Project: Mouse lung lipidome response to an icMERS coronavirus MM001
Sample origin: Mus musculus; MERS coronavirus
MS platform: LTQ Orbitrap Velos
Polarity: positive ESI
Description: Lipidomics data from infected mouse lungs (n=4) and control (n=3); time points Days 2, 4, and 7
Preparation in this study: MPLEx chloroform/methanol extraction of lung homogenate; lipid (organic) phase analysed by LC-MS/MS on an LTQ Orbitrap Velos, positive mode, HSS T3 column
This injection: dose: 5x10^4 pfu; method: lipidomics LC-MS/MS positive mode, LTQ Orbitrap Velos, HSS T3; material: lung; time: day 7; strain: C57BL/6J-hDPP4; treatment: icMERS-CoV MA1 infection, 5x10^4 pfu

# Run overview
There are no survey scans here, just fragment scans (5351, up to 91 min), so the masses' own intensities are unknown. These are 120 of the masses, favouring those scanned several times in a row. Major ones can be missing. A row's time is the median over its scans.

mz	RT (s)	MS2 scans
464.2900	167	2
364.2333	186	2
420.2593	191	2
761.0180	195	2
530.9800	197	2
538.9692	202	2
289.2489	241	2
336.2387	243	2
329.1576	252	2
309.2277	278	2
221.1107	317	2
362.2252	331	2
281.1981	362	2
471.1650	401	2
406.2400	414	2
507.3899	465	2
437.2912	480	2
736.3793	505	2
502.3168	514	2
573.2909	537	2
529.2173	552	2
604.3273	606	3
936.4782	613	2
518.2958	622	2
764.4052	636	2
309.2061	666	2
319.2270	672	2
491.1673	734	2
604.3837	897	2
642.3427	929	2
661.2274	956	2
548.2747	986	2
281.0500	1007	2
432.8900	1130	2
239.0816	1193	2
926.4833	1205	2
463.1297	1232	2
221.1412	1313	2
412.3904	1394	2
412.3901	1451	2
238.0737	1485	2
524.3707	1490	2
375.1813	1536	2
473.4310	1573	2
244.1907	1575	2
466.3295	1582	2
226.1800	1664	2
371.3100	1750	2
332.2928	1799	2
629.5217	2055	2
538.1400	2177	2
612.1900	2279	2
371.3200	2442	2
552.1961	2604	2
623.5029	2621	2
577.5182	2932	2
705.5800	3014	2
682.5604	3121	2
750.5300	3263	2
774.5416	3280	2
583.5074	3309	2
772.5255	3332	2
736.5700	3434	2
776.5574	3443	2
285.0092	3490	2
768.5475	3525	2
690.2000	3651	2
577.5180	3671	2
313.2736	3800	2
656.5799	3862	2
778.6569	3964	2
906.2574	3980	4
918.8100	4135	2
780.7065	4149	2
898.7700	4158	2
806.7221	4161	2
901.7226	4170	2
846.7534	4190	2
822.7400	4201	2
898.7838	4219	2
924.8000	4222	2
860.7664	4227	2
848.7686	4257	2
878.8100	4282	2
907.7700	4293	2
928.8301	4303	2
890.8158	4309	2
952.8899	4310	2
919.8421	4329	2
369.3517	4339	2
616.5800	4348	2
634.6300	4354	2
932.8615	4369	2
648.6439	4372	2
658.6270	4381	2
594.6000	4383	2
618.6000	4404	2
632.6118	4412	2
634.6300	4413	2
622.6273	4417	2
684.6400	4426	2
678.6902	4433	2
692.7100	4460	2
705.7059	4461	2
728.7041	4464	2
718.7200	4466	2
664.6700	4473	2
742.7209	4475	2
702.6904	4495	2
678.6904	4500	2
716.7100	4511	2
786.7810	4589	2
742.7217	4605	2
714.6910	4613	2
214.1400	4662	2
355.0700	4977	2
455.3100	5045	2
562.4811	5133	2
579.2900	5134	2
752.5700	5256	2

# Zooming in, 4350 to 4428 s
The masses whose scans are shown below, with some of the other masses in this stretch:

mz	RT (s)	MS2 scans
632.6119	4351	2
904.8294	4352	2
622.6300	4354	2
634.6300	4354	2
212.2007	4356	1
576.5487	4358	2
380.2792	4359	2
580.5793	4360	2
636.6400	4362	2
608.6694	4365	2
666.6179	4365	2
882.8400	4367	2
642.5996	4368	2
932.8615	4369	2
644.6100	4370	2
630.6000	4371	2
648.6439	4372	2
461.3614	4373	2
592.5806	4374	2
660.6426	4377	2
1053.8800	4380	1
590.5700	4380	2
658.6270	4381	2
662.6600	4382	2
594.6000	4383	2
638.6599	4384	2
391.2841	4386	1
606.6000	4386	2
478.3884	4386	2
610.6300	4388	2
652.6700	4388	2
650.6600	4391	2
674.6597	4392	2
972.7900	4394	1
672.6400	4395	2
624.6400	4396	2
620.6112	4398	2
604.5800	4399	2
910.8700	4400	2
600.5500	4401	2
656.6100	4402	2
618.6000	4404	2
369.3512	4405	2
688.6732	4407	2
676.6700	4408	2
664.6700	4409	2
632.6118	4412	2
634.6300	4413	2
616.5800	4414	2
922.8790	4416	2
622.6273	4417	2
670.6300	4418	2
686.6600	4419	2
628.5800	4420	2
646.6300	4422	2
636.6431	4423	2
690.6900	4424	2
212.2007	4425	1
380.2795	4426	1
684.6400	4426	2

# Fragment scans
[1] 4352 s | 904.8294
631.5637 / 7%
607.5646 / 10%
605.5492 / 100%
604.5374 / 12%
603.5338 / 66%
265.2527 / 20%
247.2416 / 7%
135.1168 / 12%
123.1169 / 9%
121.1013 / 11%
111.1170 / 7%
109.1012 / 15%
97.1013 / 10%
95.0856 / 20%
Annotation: Level 3: TG 54:2 | C57H106O6 | [M+NH4]+.
Annotated peaks:
95.0856: C7H11+
97.1013: C7H13+
109.1012: C8H13+
111.1170: C8H15+
121.1013: C9H13+
123.1169: C9H15+
135.1168: C10H15+
247.2416: C18H31+
265.2527: C18H33O+
603.5338: C39H71O4+
605.5492: C39H73O4+
607.5646: C39H75O4+
631.5637: C41H75O4+

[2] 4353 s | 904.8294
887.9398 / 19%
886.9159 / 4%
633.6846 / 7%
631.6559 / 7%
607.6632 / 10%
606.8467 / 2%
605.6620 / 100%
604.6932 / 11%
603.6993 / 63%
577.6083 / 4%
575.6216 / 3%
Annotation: Tentative composition C57H110NO6+. Estimated probability 0.74.
Annotated peaks:
605.6620: C42H85O+

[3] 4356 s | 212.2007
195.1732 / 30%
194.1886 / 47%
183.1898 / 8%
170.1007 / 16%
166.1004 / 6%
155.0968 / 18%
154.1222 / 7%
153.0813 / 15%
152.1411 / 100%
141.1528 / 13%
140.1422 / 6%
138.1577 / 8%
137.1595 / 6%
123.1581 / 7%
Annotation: Ion formula C13H26NO+; adduct and structure open. Much of the strong signal is not assigned to this ion.

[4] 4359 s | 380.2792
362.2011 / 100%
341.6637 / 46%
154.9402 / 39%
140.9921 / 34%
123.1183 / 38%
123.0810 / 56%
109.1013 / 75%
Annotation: Tentative composition C22H38NO4+.

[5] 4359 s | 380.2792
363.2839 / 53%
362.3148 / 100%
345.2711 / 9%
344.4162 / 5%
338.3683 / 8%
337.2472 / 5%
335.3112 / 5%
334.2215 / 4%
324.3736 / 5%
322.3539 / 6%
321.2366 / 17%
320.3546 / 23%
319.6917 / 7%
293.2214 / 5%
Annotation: Tentative composition C22H38NO4+.

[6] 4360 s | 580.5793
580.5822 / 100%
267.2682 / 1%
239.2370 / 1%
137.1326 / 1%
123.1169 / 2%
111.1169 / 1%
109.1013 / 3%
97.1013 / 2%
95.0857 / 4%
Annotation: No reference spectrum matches. Candidate ion formulas, none certain: C41H74N+, score 0.44. Low-mass fragments fit 137.1326 C10H17+, 123.1169 C9H15+, 111.1169 C8H15+, 109.1013 C8H13+, 97.1013 C7H13+, 95.0857 C7H11+.

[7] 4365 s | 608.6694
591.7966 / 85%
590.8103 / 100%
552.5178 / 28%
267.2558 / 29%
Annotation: Tentative composition C41H86NO+.

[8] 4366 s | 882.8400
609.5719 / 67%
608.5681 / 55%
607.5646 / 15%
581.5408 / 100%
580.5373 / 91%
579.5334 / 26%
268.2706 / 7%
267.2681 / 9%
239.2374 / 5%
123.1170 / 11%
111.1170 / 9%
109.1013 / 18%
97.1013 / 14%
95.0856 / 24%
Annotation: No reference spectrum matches. No formula scored well. Low-mass fragments fit 123.1170 C9H15+, 111.1170 C8H15+, 109.1013 C8H13+, 97.1013 C7H13+, 95.0856 C7H11+.

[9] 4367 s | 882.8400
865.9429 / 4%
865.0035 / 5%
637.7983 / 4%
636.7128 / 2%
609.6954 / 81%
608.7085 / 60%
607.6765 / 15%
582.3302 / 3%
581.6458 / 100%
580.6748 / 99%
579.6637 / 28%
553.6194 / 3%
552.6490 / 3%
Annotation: Tentative composition C55H110NO6+. What was isolated is the M+2 isotope of that ion.

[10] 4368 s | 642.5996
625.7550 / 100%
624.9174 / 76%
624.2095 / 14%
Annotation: Tentative composition C39H80NO5+.

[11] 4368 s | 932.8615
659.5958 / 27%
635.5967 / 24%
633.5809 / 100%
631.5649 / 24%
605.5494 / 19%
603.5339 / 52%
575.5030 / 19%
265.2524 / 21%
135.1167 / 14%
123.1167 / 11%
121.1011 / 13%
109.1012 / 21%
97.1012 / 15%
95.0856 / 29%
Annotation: triacylglycerol; TG 56:2; C59H110O6; [M+NH4]+.
Annotated peaks:
95.0856: C7H11+
97.1012: C7H13+
109.1012: C8H13+
121.1011: C9H13+
123.1167: C9H15+
135.1167: C10H15+
265.2524: C18H33O+
575.5030: C37H67O4+
603.5339: C39H71O4+
605.5494: C39H73O4+
631.5649: C41H75O4+
633.5809: C41H77O4+
635.5967: C41H79O4+
659.5958: C43H79O4+

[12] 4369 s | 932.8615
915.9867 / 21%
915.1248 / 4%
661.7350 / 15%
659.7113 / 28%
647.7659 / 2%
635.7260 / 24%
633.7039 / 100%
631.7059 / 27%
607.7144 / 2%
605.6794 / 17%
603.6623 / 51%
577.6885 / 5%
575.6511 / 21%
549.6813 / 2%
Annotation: Ion formula C59H114NO6+; adduct and structure open. This scan alone may not settle the call.

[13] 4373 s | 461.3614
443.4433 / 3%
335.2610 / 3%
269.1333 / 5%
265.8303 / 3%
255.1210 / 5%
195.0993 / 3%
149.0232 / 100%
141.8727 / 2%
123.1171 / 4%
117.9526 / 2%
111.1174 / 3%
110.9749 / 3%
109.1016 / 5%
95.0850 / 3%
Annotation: Tentative composition C29H49O4+. This scan alone may not settle the call. Estimated probability 0.63.
Annotated peaks:
109.1016: C8H13+
123.1171: C9H15+
149.0232: C8H5O3+
Candidates for C29H48O4 [M+H]+, with the chance of each:
1-O-decyl 2-O-undecyl benzene-1,2-dicarboxylate, CCCCCCCCCCCOC(=O)c1ccccc1C(=O)OCCCCCCCCCC 0.09
1-O-decyl 2-O-(9-methyldecyl) benzene-1,2-dicarboxylate, CCCCCCCCCCOC(=O)c1ccccc1C(=O)OCCCCCCCCC(C)C 0.04
2-O-heptan-2-yl 1-O-tetradecyl benzene-1,2-dicarboxylate, CCCCCCCCCCCCCCOC(=O)c1ccccc1C(=O)OC(C)CCCCC 0.03
1-O-hexadecyl 2-O-(3-methylbutyl) benzene-1,2-dicarboxylate, CCCCCCCCCCCCCCCCOC(=O)c1ccccc1C(=O)OCCC(C)C 0.03
none of these 0.81

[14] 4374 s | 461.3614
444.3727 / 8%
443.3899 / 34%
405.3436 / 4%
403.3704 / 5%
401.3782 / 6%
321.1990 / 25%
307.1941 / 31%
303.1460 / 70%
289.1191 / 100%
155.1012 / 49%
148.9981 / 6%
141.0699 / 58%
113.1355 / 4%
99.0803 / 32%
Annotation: Tentative composition C29H49O4+. This scan alone may not settle the call. Much of the strong signal is not assigned to this ion.

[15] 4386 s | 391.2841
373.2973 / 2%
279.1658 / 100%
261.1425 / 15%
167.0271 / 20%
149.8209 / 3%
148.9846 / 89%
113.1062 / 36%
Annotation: Likely formula C24H38O4 ([M+H]+, ion C24H39O4+). Much of the strong signal is not assigned to this ion.

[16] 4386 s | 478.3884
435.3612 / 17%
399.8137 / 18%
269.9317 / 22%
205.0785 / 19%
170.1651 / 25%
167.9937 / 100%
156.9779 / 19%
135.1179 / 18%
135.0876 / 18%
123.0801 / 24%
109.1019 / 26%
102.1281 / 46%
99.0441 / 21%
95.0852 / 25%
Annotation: Tentative composition C29H52NO4+.

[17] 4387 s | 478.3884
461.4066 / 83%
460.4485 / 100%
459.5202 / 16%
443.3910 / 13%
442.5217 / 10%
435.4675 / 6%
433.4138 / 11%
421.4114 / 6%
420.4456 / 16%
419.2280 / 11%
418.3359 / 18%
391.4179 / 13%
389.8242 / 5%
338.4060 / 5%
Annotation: Tentative composition C29H52NO4+. This scan alone may not settle the call.

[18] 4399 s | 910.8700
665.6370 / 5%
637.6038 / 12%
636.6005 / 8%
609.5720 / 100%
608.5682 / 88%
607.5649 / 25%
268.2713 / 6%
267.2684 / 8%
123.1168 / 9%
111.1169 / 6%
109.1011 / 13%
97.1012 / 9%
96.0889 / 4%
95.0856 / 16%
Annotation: Tentative composition C57H114NO6+. What was isolated is the M+2 isotope of that ion. Estimated probability 0.78.

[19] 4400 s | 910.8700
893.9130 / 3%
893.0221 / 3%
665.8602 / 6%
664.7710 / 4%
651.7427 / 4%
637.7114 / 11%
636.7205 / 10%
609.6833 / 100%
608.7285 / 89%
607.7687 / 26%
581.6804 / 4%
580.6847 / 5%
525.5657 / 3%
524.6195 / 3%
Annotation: Tentative composition C57H114NO6+. What was isolated is the M+2 isotope of that ion.

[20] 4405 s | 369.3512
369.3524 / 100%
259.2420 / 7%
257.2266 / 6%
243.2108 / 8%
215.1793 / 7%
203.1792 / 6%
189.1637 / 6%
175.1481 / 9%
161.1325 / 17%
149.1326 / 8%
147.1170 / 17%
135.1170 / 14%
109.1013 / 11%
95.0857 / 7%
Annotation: Ion formula C27H45+; adduct and structure open. Estimated probability 1.00. Class: Steroids and steroid derivatives.
Annotated peaks:
95.0857: C7H11+
109.1013: C8H13+
135.1170: C10H15+
147.1170: C11H15+
149.1326: C11H17+
161.1325: C12H17+
175.1481: C13H19+
189.1637: C14H21+
203.1792: C15H23+
215.1793: C16H23+
243.2108: C18H27+
257.2266: C19H29+
259.2420: C19H31+
369.3524: precursor

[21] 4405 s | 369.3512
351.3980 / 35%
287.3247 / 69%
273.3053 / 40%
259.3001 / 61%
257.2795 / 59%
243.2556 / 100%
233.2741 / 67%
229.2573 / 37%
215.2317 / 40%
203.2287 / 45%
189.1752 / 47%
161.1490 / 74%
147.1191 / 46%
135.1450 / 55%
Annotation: Ion formula C27H45+; adduct and structure open. This scan alone may not settle the call. Much of the strong signal is not assigned to this ion.

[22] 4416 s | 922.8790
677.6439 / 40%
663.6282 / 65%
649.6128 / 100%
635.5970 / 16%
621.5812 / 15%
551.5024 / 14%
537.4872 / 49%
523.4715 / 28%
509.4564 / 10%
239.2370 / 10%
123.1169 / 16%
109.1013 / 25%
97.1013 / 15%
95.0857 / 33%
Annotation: Level 3: TG 55:0 | C58H112O6 | [M+NH4]+. Sum composition; the individual chains are not resolved.
Annotated peaks:
95.0857: C7H11+
97.1013: C7H13+
109.1013: C8H13+
123.1169: C9H15+
239.2370: C16H31O+
509.4564: C32H61O4+
523.4715: C33H63O4+
537.4872: C34H65O4+
551.5024: C35H67O4+
621.5812: C40H77O4+
635.5970: C41H79O4+
649.6128: C42H81O4+
663.6282: C43H83O4+
677.6439: C44H85O4+

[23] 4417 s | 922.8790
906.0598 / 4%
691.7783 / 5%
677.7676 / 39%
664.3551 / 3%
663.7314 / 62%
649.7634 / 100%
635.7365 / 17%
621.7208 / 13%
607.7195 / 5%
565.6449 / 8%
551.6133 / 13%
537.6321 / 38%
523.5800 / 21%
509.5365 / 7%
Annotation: Tentative composition C58H116NO6+.

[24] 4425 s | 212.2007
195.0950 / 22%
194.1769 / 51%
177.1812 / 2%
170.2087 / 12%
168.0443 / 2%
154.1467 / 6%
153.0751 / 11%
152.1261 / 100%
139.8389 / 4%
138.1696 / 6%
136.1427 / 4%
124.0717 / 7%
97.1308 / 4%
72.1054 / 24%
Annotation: Tentative composition C13H26NO+. Much of the strong signal is not assigned to this ion.

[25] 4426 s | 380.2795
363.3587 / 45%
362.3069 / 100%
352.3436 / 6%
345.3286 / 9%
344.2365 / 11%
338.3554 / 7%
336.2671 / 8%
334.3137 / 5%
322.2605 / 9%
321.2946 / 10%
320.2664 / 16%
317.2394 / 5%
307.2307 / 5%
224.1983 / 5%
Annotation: Tentative composition C22H38NO4+. Much of the strong signal is not assigned to this ion.

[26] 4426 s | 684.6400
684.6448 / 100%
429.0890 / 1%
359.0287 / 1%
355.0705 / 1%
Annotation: Reads as siloxane background ion. Estimated probability 0.95.

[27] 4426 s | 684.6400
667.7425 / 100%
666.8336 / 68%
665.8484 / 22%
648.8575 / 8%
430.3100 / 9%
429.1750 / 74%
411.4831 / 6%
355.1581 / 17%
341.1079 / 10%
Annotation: Reads as siloxane background ion. This scan alone may not settle the call. Estimated probability 0.93.

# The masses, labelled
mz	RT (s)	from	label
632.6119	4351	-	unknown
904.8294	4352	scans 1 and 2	TG 54:2, C57H106O6 [M+NH4]+
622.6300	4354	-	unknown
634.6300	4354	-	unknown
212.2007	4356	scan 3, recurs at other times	probably C13H26NO+ (the spectrum may be mixed) (perhaps background, or a peak's tail)
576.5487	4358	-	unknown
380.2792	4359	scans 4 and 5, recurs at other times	tentatively C22H38NO4+ (perhaps background, or a peak's tail)
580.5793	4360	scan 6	unknown
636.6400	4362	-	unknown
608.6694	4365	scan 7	tentatively C41H86NO+
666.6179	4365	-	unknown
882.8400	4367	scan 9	perhaps an isotope peak of C55H110NO6+
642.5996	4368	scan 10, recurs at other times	tentatively C39H80NO5+ (perhaps background, or a peak's tail)
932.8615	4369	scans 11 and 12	TG 56:2, C59H110O6 [M+NH4]+
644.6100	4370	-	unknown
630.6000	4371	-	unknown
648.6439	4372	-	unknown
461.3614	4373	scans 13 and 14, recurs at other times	tentatively C29H49O4+ (perhaps background, or a peak's tail)
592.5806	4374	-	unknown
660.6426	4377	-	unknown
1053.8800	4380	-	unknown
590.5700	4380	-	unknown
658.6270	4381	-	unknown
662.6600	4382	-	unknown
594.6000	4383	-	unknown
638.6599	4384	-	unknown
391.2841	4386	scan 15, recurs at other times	probably C24H38O4 [M+H]+ (the spectrum may be mixed) (perhaps background, or a peak's tail)
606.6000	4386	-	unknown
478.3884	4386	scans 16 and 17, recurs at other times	tentatively C29H52NO4+ (perhaps background, or a peak's tail)
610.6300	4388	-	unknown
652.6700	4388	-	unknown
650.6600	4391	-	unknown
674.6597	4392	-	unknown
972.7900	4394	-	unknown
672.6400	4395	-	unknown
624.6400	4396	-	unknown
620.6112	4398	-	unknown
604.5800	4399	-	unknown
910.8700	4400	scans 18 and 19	perhaps an isotope peak of C57H114NO6+
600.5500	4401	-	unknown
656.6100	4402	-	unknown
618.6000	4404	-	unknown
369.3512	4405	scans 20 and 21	C27H45+
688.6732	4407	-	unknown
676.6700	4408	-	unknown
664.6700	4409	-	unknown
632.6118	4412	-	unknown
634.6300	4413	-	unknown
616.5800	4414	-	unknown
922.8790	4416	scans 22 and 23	TG 55:0, C58H112O6 [M+NH4]+
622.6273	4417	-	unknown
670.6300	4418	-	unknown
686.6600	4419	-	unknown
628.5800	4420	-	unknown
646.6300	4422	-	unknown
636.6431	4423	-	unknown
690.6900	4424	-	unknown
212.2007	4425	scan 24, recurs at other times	tentatively C13H26NO+ (the spectrum may be mixed) (perhaps background, or a peak's tail)
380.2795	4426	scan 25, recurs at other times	tentatively C22H38NO4+ (the spectrum may be mixed) (perhaps background, or a peak's tail)
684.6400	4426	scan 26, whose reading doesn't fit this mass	unknown